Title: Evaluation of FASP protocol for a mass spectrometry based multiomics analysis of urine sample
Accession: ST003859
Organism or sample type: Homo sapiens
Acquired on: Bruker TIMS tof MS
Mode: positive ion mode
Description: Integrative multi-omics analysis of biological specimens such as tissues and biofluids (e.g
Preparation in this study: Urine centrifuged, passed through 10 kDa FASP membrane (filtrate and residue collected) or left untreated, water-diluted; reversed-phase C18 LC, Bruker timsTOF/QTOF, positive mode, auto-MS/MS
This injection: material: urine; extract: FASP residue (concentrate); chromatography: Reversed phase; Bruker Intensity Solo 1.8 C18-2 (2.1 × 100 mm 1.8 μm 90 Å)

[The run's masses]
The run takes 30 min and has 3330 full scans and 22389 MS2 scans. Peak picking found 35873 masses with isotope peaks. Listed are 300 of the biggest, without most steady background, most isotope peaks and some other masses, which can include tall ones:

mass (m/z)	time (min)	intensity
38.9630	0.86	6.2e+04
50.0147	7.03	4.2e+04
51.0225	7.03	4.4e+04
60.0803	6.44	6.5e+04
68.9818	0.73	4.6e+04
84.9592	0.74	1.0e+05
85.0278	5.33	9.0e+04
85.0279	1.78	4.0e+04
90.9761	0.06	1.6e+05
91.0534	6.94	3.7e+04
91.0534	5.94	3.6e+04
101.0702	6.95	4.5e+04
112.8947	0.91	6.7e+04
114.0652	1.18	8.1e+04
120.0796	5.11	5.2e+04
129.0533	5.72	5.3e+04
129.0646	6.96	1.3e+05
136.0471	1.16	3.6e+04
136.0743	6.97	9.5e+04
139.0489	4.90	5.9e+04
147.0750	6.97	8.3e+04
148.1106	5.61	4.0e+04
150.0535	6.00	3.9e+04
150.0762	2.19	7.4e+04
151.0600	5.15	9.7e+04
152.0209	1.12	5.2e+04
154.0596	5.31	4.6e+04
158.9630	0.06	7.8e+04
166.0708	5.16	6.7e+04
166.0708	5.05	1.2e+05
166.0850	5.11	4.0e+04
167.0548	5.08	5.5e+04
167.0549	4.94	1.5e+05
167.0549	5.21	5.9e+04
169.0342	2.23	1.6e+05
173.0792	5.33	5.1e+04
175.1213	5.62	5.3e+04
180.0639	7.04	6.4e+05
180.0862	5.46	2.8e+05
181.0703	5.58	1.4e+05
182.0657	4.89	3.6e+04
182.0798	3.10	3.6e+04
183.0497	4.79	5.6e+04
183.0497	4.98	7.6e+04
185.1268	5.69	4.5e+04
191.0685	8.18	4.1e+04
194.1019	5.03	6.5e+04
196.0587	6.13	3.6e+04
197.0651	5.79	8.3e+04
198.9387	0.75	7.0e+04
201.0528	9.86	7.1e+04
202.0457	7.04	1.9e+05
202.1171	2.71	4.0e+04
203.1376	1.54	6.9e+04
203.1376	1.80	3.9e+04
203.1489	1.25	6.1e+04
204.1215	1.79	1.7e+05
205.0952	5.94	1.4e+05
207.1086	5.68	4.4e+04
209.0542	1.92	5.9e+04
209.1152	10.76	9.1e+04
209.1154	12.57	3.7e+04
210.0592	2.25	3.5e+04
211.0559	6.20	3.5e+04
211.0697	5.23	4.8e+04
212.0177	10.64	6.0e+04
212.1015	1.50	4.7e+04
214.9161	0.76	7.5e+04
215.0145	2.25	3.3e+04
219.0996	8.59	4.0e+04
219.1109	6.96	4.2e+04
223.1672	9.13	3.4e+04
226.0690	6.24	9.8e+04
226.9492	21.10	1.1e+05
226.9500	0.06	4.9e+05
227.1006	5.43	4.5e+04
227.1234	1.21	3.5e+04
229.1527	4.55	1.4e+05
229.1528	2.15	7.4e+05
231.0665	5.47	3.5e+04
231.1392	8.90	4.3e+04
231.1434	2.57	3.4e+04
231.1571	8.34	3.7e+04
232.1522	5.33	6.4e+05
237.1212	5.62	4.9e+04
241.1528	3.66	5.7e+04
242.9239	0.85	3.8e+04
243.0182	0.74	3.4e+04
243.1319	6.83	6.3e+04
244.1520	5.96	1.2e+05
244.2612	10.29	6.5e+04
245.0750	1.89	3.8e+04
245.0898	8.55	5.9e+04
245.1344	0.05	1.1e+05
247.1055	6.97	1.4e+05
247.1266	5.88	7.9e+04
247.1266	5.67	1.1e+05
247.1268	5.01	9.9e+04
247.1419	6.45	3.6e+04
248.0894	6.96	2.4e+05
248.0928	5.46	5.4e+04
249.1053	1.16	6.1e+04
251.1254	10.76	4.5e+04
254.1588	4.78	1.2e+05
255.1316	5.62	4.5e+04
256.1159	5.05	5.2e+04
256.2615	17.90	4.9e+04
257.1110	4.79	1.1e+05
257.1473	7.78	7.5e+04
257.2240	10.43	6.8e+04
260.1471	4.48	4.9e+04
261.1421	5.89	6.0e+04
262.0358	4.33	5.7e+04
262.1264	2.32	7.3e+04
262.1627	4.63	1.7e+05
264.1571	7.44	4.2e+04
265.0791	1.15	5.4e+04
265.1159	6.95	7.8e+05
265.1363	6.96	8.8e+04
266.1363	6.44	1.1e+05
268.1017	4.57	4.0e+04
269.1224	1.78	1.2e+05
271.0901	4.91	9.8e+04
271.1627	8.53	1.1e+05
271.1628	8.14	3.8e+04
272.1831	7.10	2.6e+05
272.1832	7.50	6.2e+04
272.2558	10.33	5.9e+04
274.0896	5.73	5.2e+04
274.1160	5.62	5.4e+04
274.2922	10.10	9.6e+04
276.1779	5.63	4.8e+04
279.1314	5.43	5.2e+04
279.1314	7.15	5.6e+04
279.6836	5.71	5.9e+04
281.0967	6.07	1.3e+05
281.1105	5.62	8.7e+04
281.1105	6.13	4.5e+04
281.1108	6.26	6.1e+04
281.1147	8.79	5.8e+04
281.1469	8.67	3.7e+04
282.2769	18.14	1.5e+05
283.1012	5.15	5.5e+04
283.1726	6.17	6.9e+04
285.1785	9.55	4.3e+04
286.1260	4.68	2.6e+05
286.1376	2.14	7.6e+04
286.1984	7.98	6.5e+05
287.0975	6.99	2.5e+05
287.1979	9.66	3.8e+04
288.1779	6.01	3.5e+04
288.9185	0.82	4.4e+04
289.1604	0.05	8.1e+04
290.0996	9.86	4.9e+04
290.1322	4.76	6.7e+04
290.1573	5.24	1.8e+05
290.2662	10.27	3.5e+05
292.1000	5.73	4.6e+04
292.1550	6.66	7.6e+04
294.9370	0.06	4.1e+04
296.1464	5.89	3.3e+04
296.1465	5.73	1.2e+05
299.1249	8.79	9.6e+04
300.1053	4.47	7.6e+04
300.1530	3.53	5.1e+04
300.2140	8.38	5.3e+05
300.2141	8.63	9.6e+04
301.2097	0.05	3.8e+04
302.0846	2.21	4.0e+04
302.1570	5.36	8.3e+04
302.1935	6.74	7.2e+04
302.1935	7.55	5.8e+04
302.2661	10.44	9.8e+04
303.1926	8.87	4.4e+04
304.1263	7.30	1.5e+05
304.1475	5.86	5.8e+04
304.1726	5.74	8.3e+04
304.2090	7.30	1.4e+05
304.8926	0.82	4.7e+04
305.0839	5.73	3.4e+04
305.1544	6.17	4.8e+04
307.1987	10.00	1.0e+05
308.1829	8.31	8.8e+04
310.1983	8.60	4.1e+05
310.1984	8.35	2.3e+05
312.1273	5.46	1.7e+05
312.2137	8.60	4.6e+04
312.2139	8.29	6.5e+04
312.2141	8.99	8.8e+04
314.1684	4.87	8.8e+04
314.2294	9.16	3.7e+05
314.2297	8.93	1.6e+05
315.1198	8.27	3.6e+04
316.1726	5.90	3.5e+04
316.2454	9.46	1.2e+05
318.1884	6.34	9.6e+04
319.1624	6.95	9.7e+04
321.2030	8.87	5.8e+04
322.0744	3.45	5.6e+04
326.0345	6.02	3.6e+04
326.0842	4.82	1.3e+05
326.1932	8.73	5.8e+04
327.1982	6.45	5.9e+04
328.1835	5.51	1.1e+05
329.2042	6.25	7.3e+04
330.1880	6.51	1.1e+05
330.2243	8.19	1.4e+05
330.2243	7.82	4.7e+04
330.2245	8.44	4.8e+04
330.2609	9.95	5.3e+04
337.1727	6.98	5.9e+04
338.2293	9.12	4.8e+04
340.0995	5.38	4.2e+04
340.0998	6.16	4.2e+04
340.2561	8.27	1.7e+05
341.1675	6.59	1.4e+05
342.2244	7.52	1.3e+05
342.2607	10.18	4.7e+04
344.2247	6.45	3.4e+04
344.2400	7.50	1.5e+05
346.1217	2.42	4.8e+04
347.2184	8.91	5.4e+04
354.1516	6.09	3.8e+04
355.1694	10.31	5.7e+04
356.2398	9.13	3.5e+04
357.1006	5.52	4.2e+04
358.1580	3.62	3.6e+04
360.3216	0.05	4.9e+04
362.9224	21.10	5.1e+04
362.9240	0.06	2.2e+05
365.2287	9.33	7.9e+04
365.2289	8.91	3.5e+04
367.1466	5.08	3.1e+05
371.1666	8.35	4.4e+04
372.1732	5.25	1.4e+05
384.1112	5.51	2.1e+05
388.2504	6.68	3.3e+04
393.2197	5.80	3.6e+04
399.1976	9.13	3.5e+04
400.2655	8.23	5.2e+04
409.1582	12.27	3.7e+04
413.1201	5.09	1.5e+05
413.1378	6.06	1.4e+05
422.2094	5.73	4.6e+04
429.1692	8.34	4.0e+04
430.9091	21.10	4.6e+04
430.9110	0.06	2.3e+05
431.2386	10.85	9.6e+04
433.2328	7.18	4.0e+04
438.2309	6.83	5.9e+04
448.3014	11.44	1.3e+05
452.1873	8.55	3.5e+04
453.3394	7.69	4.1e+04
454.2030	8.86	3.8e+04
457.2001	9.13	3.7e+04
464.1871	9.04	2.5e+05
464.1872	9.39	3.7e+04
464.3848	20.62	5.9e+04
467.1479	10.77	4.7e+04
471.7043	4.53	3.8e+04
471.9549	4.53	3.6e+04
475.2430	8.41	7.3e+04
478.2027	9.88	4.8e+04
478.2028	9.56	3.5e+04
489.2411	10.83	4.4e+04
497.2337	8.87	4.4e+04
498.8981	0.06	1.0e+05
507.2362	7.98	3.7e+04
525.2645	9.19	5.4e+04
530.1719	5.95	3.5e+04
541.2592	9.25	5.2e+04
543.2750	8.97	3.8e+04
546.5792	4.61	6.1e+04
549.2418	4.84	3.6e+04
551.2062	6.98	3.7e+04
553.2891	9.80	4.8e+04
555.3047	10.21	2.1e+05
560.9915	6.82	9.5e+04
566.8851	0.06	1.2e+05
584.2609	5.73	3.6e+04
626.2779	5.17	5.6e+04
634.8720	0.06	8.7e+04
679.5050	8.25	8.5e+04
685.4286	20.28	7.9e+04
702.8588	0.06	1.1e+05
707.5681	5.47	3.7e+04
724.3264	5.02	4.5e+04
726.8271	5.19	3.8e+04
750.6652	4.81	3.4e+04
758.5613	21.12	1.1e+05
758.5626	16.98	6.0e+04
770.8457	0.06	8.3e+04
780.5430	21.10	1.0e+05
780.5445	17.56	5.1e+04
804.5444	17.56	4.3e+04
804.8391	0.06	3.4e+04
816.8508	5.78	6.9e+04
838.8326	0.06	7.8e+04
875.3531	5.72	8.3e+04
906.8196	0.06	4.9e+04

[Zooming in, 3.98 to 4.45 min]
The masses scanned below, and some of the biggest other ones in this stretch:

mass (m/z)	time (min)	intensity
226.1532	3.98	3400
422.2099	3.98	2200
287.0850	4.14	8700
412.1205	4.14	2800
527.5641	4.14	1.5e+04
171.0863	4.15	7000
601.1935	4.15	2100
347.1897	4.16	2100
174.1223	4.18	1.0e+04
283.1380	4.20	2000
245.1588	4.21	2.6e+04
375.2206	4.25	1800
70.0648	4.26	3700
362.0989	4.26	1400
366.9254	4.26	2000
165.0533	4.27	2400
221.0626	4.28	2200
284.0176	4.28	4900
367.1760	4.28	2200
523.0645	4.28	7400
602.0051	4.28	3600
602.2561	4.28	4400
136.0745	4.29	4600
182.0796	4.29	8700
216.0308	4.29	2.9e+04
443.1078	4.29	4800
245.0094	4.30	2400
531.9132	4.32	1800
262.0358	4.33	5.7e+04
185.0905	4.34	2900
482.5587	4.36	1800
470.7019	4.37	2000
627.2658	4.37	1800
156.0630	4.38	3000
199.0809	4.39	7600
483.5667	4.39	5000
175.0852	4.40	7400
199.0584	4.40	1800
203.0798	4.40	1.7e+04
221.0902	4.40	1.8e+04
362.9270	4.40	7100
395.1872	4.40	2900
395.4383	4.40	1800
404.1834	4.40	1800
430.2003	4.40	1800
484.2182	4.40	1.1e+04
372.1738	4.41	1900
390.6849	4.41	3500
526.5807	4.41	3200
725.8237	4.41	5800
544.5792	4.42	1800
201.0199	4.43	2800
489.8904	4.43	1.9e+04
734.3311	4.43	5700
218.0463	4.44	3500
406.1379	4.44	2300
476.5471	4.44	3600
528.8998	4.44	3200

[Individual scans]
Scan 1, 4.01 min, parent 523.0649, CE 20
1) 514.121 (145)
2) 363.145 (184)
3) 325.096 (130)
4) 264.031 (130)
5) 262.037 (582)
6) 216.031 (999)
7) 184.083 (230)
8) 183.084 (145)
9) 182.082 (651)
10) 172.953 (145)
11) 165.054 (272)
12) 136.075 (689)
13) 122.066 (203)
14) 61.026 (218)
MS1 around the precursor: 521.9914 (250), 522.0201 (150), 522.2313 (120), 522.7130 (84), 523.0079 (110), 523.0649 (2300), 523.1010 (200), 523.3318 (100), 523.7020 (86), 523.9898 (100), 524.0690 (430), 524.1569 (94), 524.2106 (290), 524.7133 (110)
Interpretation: Ion formula C18H23N2O12S2+; adduct and structure open.
Peak formulas, by exact mass: 136.075: C8H10NO+; 165.054: C9H9O3+; 182.082: C12H10N2+•; 184.083: C8H12N2O3+•; 216.031: C8H10NO4S+; 262.037: C9H12NO6S+; 264.031: C12H10NO4S+; 325.096: C15H19NO5S+•

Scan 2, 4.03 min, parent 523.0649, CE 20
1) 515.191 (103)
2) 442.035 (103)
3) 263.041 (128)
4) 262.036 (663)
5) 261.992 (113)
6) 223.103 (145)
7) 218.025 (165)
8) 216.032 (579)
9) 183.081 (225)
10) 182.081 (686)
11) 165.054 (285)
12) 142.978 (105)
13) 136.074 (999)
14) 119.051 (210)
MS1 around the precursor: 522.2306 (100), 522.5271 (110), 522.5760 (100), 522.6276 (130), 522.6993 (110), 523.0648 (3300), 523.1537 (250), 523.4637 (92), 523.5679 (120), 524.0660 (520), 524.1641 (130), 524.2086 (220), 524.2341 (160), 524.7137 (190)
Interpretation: Ion formula C18H23N2O12S2+; adduct and structure open. Class: Carboxylic acids and derivatives.
Peak formulas, by exact mass: 119.051: C5H11OS+; 136.074: C8H10NO+; 165.054: C9H9O3+; 218.025: C11H8NO2S+; 262.036: C9H12NO6S+

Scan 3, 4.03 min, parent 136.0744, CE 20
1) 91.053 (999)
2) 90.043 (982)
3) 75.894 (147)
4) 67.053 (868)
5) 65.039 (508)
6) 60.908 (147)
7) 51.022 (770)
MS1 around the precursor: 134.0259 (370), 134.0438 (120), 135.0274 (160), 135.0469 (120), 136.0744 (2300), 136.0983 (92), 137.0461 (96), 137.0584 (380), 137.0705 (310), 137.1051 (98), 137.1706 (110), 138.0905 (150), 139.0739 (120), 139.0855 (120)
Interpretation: Ion formula C8H10NO+; adduct and structure open.
Peak formulas, by exact mass: 51.022: C4H3+ loss of C4H7NO; 65.039: C5H5+ loss of C3H5NO; 67.053: C5H7+ loss of C3H3NO; 91.053: C7H7+ loss of CH3NO

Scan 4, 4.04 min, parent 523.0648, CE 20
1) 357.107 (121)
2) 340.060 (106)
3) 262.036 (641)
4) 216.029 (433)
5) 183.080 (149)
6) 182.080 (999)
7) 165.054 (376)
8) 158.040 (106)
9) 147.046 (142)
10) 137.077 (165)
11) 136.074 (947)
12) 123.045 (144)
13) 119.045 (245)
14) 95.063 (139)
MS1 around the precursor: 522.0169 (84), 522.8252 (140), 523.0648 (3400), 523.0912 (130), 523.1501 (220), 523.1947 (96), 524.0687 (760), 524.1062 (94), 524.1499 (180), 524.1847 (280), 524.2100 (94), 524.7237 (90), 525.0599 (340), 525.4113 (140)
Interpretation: Ion formula C18H23N2O12S2+; adduct and structure open.
Peak formulas, by exact mass: 119.045: C3H7N2O3+; 136.074: C8H10NO+; 147.046: C6H11O2S+; 165.054: C9H9O3+; 182.080: C9H12NO3+; 183.080: C13H11O+; 262.036: C9H12NO6S+; 340.060: C11H16O12+•

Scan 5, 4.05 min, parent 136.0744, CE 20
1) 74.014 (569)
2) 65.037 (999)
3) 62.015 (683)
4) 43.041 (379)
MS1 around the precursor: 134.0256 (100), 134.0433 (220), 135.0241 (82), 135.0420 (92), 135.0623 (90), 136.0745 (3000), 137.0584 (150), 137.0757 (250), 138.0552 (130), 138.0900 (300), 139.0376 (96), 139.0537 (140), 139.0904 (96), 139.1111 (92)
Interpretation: Ion formula C8H10NO+; adduct and structure open.
Peak formulas, by exact mass: 65.037: C5H5+ loss of C3H5NO

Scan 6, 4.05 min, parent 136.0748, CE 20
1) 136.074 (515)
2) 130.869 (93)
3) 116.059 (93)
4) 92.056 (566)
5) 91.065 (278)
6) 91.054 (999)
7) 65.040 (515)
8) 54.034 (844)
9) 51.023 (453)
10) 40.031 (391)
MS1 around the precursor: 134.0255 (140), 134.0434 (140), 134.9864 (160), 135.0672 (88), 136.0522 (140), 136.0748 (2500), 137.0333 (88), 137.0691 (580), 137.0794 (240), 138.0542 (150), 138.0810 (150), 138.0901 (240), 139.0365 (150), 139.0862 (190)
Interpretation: Ion formula C8H10NO+; adduct and structure open.
Peak formulas, by exact mass: 51.023: C4H3+ loss of C4H7NO; 54.034: C3H4N+ loss of C5H6O; 91.054: C7H7+ loss of CH3NO; 136.074: C8H10NO+ precursor

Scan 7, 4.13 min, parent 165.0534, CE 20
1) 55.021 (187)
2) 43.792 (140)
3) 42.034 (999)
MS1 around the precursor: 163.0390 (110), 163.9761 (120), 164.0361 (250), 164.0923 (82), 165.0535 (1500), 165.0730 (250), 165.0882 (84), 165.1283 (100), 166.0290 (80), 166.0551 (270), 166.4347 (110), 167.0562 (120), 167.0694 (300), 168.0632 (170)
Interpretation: Appears at about the same time as scan 2, whose fragments include this mass, so it may be a piece broken off in the ion source. From this scan alone: Ion formula C9H9O3+; adduct and structure open. This scan alone may not settle the call. Much of the strong signal is not assigned to this ion.

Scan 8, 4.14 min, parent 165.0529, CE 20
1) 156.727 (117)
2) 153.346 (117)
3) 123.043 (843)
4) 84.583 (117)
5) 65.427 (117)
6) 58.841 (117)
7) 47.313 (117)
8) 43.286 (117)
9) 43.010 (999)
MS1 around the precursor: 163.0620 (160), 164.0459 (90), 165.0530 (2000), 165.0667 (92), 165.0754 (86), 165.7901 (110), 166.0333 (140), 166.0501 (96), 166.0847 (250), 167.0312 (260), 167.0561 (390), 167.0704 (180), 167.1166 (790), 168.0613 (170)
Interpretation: Elutes with scan 2, which has this ion among its fragments, so it may be a piece formed before the scan. Going by this scan only: Ion formula C9H9O3+; adduct and structure open. This scan alone may not settle the call. Much of the strong signal is not assigned to this ion.

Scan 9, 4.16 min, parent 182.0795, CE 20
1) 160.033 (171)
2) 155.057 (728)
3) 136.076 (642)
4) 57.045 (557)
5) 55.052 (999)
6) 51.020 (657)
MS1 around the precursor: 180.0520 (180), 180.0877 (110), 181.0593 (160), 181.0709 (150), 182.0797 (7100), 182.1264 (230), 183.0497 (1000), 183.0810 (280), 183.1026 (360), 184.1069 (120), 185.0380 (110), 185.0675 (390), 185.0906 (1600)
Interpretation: Ion formula probably C9H12NO3+. Much of the strong signal is not assigned to this ion.

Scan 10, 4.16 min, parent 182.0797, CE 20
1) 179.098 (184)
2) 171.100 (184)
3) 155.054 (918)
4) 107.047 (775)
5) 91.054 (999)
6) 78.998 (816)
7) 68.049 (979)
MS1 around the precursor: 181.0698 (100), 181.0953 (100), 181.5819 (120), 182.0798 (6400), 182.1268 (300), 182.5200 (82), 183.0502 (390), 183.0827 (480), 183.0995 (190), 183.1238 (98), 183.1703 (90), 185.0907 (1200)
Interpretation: Ion formula probably C9H12NO3+. Much of the strong signal is not assigned to this ion.

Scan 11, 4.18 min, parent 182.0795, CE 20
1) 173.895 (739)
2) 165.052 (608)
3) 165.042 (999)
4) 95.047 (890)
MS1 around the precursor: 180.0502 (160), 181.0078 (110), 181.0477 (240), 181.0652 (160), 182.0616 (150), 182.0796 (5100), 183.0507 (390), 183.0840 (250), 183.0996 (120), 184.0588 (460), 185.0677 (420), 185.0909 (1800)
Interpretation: Ion formula probably C9H12NO3+.

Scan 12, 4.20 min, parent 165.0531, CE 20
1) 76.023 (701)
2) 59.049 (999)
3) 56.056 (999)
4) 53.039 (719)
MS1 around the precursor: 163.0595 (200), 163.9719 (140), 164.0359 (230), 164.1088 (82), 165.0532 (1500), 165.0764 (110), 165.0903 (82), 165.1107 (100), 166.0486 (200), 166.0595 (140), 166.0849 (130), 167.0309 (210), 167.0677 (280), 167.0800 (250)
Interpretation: Comes out with scan 2, whose fragments include this mass, so it may be a piece broken off in the ion source. Without that clue: Ion formula probably C9H9O3+.

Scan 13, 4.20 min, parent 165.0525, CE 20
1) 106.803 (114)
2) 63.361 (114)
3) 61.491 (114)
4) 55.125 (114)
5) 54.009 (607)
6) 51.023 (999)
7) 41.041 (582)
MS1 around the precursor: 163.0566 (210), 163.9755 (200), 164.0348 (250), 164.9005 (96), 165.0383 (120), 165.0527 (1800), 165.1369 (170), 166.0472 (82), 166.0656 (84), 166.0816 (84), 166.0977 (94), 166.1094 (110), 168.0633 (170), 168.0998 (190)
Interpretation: Elutes with scan 2, whose fragments include this mass, so it may be a piece broken off in the ion source. From this scan alone: Ion formula C9H9O3+; adduct and structure open. This scan alone may not settle the call.

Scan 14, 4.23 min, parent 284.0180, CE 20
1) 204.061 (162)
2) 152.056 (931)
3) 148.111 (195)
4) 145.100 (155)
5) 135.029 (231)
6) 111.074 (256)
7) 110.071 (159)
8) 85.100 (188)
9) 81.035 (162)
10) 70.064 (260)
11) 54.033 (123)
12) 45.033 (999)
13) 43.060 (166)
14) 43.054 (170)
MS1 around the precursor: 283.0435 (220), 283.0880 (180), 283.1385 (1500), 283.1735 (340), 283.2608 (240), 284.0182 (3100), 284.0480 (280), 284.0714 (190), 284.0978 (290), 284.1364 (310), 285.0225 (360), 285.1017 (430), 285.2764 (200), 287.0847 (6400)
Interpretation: Ion formula C9H11NNaO6S+; adduct and structure open. This ion alone may not settle the call.

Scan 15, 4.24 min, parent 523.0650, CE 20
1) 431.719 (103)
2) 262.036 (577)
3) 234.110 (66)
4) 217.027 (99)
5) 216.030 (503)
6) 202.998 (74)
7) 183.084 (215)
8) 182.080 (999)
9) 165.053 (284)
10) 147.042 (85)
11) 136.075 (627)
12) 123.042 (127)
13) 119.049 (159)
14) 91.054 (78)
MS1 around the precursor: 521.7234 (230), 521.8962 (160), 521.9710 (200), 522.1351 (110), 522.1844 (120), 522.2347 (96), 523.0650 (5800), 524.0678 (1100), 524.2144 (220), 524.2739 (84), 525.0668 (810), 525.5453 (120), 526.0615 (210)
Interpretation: Appears at about the same time as scan 14, and the two masses fit one molecule, C9H11NO6S, as [M+Na]+ there and [2M+H]+ here. So this ion is probably C18H23N2O12S2+.
Peak formulas, by exact mass: 91.054: C7H7+; 119.049: C8H7O+; 136.075: C8H10NO+; 147.042: C9H7O2+; 165.053: C9H9O3+; 182.080: C9H12NO3+; 234.110: C13H16NO3+; 262.036: C9H12NO6S+

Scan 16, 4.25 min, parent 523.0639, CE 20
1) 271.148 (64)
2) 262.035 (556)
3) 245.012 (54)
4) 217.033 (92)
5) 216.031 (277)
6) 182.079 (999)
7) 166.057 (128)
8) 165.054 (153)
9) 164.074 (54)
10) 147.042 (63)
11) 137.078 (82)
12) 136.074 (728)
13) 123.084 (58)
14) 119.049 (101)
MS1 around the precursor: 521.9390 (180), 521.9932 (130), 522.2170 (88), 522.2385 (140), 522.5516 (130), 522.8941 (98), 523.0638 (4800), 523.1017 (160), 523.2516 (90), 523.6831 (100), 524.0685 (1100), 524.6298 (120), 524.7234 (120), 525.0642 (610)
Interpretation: Elutes with scan 14, and together they fit one molecule, C9H11NO6S, as [M+Na]+ there and [2M+H]+ here. The ion is then C18H23N2O12S2+.
Peak formulas, by exact mass: 119.049: C8H7O+; 136.074: C8H10NO+; 165.054: C9H9O3+; 182.079: C9H12NO3+; 216.031: C8H10NO4S+

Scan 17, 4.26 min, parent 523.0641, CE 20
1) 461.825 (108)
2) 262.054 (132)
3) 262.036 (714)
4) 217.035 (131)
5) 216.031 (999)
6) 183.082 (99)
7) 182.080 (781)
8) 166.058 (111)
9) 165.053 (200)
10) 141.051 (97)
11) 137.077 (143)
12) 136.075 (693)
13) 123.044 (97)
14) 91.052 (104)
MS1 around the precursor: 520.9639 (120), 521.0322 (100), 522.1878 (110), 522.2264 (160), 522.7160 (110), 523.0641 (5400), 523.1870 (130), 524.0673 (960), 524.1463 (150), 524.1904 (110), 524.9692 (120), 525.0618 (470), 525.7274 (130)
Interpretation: Elutes with scan 14, and together they fit one molecule, C9H11NO6S, as [M+Na]+ there and [2M+H]+ here. So this ion is probably C18H23N2O12S2+.
Peak formulas, by exact mass: 123.044: C7H7O2+; 136.075: C8H10NO+; 165.053: C9H9O3+; 182.080: C9H12NO3+; 216.031: C8H10NO4S+; 262.036: C9H12NO6S+; 262.054: C9H12NO8+

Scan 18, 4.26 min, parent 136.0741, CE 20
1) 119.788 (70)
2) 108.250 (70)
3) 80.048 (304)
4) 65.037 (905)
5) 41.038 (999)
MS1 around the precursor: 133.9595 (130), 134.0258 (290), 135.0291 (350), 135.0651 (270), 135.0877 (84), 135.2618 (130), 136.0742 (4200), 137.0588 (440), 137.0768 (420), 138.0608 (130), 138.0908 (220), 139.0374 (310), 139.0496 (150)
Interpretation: Ion formula probably C8H10NO+.
Peak formulas, by exact mass: 41.038: C3H5+ loss of C5H5NO; 65.037: C5H5+ loss of C3H5NO; 80.048: C5H6N+ loss of C3H4O

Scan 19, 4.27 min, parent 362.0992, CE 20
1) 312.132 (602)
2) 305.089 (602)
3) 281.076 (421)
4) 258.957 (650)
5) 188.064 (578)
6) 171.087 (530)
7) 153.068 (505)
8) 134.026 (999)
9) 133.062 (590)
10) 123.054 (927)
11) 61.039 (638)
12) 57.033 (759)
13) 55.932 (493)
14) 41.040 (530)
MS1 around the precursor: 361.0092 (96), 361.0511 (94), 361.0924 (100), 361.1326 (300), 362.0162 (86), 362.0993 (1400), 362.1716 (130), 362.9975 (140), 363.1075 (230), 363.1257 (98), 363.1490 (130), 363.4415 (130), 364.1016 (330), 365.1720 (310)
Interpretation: Low-mass fragments fit 171.087 C6H11N4O2+, 123.054 C6H7N2O+, 57.033 C3H5O+.

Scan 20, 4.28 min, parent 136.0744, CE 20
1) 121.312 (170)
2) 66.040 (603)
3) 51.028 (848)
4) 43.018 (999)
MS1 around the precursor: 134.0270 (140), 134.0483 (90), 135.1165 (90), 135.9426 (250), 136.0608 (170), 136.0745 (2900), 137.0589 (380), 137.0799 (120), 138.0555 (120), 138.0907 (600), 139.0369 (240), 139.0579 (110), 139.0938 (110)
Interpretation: Ion formula C8H10NO+; adduct and structure open. Much of the strong signal is not assigned to this ion.

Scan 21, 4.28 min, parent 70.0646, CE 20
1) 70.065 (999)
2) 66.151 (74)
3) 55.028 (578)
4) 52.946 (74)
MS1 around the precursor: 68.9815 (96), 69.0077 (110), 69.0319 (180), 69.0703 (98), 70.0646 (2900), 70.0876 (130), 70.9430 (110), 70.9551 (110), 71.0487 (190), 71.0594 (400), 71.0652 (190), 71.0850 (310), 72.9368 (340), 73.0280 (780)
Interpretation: Ion formula probably C4H8N+. Possibly formed in the source.

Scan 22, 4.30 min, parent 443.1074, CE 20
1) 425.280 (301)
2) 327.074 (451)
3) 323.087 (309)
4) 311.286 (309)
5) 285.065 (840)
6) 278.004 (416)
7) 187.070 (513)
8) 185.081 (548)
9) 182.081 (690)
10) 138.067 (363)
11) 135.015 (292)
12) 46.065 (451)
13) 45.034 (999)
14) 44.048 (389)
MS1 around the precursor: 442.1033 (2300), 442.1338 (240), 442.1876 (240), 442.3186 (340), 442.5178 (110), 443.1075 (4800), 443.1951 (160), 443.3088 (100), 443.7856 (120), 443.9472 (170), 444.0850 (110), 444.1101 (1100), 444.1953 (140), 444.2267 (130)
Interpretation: Low-mass fragments fit 46.065 C2H8N+, 45.034 C2H5O+.

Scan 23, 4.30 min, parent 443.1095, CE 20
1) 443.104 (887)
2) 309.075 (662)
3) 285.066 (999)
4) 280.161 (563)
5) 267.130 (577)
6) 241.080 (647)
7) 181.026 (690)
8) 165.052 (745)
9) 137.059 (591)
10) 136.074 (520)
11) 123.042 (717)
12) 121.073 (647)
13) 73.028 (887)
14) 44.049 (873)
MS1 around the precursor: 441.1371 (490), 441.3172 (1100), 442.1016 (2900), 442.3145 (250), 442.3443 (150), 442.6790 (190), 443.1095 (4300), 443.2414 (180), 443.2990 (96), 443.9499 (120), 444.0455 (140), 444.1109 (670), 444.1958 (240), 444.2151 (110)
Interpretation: Low-mass fragments fit 137.059 C8H9O2+, 136.074 C8H10NO+, 73.028 C3H5O2+, 44.049 C2H6N+. Commonly read as 136.074 (tyrosine immonium), though other structures fit.

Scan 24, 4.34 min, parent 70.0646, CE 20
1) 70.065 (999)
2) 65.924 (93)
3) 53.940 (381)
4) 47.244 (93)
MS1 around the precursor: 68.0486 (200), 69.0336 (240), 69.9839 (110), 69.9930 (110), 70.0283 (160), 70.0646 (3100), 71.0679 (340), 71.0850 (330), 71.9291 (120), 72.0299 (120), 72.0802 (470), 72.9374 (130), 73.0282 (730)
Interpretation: Ion formula probably C4H8N+. This scan alone may not settle the call.

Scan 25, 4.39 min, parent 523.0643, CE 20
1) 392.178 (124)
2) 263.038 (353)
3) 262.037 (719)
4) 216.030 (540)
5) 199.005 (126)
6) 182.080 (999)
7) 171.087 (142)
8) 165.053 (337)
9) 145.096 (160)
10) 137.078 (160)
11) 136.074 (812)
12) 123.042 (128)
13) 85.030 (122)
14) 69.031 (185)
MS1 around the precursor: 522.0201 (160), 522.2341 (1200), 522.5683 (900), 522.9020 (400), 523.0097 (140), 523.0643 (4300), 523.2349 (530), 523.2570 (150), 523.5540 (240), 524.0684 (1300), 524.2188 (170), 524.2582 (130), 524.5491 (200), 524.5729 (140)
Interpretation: Comes out with scan 14, and together they fit one molecule, C9H11NO6S, as [M+Na]+ there and [2M+H]+ here. So this ion is probably C18H23N2O12S2+.
Peak formulas, by exact mass: 136.074: C8H10NO+; 145.096: C6H13N2O2+; 165.053: C9H9O3+; 182.080: C9H12NO3+; 199.005: C8H7O4S+; 262.037: C9H12NO6S+

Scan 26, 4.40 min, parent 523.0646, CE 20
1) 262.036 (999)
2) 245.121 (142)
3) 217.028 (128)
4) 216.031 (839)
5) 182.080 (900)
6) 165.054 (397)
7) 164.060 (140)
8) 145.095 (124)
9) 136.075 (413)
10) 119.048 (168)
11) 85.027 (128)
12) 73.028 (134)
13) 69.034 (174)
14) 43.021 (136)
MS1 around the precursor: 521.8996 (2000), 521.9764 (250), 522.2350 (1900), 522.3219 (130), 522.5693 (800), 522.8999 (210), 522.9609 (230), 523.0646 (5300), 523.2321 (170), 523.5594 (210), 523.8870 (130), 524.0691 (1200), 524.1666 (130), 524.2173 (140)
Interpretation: Elutes with scan 14, and together they fit one molecule, C9H11NO6S, as [M+Na]+ there and [2M+H]+ here. That would make the ion C18H23N2O12S2+.
Peak formulas, by exact mass: 73.028: C3H5O2+; 85.027: C4H5O2+; 119.048: C8H7O+; 136.075: C8H10NO+; 165.054: C9H9O3+; 182.080: C9H12NO3+; 216.031: C8H10NO4S+; 245.121: C15H19NS+•; 262.036: C9H12NO6S+

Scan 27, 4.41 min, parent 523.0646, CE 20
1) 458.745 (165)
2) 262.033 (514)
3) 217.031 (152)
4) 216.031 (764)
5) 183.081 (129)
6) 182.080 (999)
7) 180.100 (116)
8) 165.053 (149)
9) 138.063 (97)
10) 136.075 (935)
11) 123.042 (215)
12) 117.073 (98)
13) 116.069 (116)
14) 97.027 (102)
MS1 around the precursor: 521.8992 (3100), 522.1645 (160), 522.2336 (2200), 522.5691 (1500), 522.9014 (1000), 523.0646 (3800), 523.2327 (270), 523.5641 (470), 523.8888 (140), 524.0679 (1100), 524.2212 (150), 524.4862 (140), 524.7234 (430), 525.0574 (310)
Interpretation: Elutes with scan 14, and the two masses fit one molecule, C9H11NO6S, as [M+Na]+ there and [2M+H]+ here. So this ion is probably C18H23N2O12S2+.
Peak formulas, by exact mass: 136.075: C8H10NO+; 165.053: C9H9O3+; 180.100: C10H14NO2+; 182.080: C9H12NO3+; 216.031: C8H10NO4S+

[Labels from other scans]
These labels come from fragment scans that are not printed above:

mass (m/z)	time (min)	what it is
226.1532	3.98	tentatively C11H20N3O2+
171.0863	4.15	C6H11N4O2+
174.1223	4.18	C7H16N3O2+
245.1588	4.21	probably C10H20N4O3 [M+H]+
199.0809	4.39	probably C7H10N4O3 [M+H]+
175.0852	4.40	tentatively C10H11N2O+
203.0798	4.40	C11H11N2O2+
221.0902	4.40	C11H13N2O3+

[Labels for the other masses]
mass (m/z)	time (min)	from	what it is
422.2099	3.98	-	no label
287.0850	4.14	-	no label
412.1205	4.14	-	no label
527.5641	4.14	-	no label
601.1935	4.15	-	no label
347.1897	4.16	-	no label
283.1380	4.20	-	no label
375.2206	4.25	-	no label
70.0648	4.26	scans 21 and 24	tentatively C4H8N+
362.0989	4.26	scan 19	no label
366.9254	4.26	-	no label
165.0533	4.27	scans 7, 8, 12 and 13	probably C9H9O3+ (the spectrum may be mixed)
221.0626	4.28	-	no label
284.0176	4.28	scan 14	probably C9H11NNaO6S+, which with 262.0358 and 523.0645 fits [M+Na]+ of C9H11NO6S
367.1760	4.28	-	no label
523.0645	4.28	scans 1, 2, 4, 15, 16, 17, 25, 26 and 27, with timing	probably [2M+H]+ of the molecule that gives 284.0176 (C9H11NO6S)
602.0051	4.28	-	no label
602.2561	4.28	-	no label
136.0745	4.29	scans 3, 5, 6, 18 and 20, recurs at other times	C8H10NO+ (perhaps background, or a peak's tail)
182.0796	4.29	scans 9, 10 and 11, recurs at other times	tentatively C9H12NO3+ (the spectrum may be mixed) (perhaps background, or a peak's tail)
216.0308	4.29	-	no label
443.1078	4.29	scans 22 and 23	no label
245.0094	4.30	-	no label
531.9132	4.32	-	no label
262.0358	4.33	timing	probably [M+H]+ of the molecule that gives 284.0176 (C9H11NO6S)
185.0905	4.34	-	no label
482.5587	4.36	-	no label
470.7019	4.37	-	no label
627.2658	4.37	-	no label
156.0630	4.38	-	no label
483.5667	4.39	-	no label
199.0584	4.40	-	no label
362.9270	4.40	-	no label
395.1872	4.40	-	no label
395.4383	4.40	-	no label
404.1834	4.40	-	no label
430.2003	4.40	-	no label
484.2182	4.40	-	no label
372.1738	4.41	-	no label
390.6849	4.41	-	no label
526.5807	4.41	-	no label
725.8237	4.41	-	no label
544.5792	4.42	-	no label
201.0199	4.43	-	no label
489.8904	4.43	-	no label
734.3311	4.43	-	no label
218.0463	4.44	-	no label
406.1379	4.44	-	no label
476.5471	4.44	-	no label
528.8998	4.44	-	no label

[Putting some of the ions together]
- At 4.28 min, 3 masses probably come from one molecule, C9H11NO6S: 284.0176 [M+Na]+, 262.0358 [M+H]+ and 523.0645 [2M+H]+.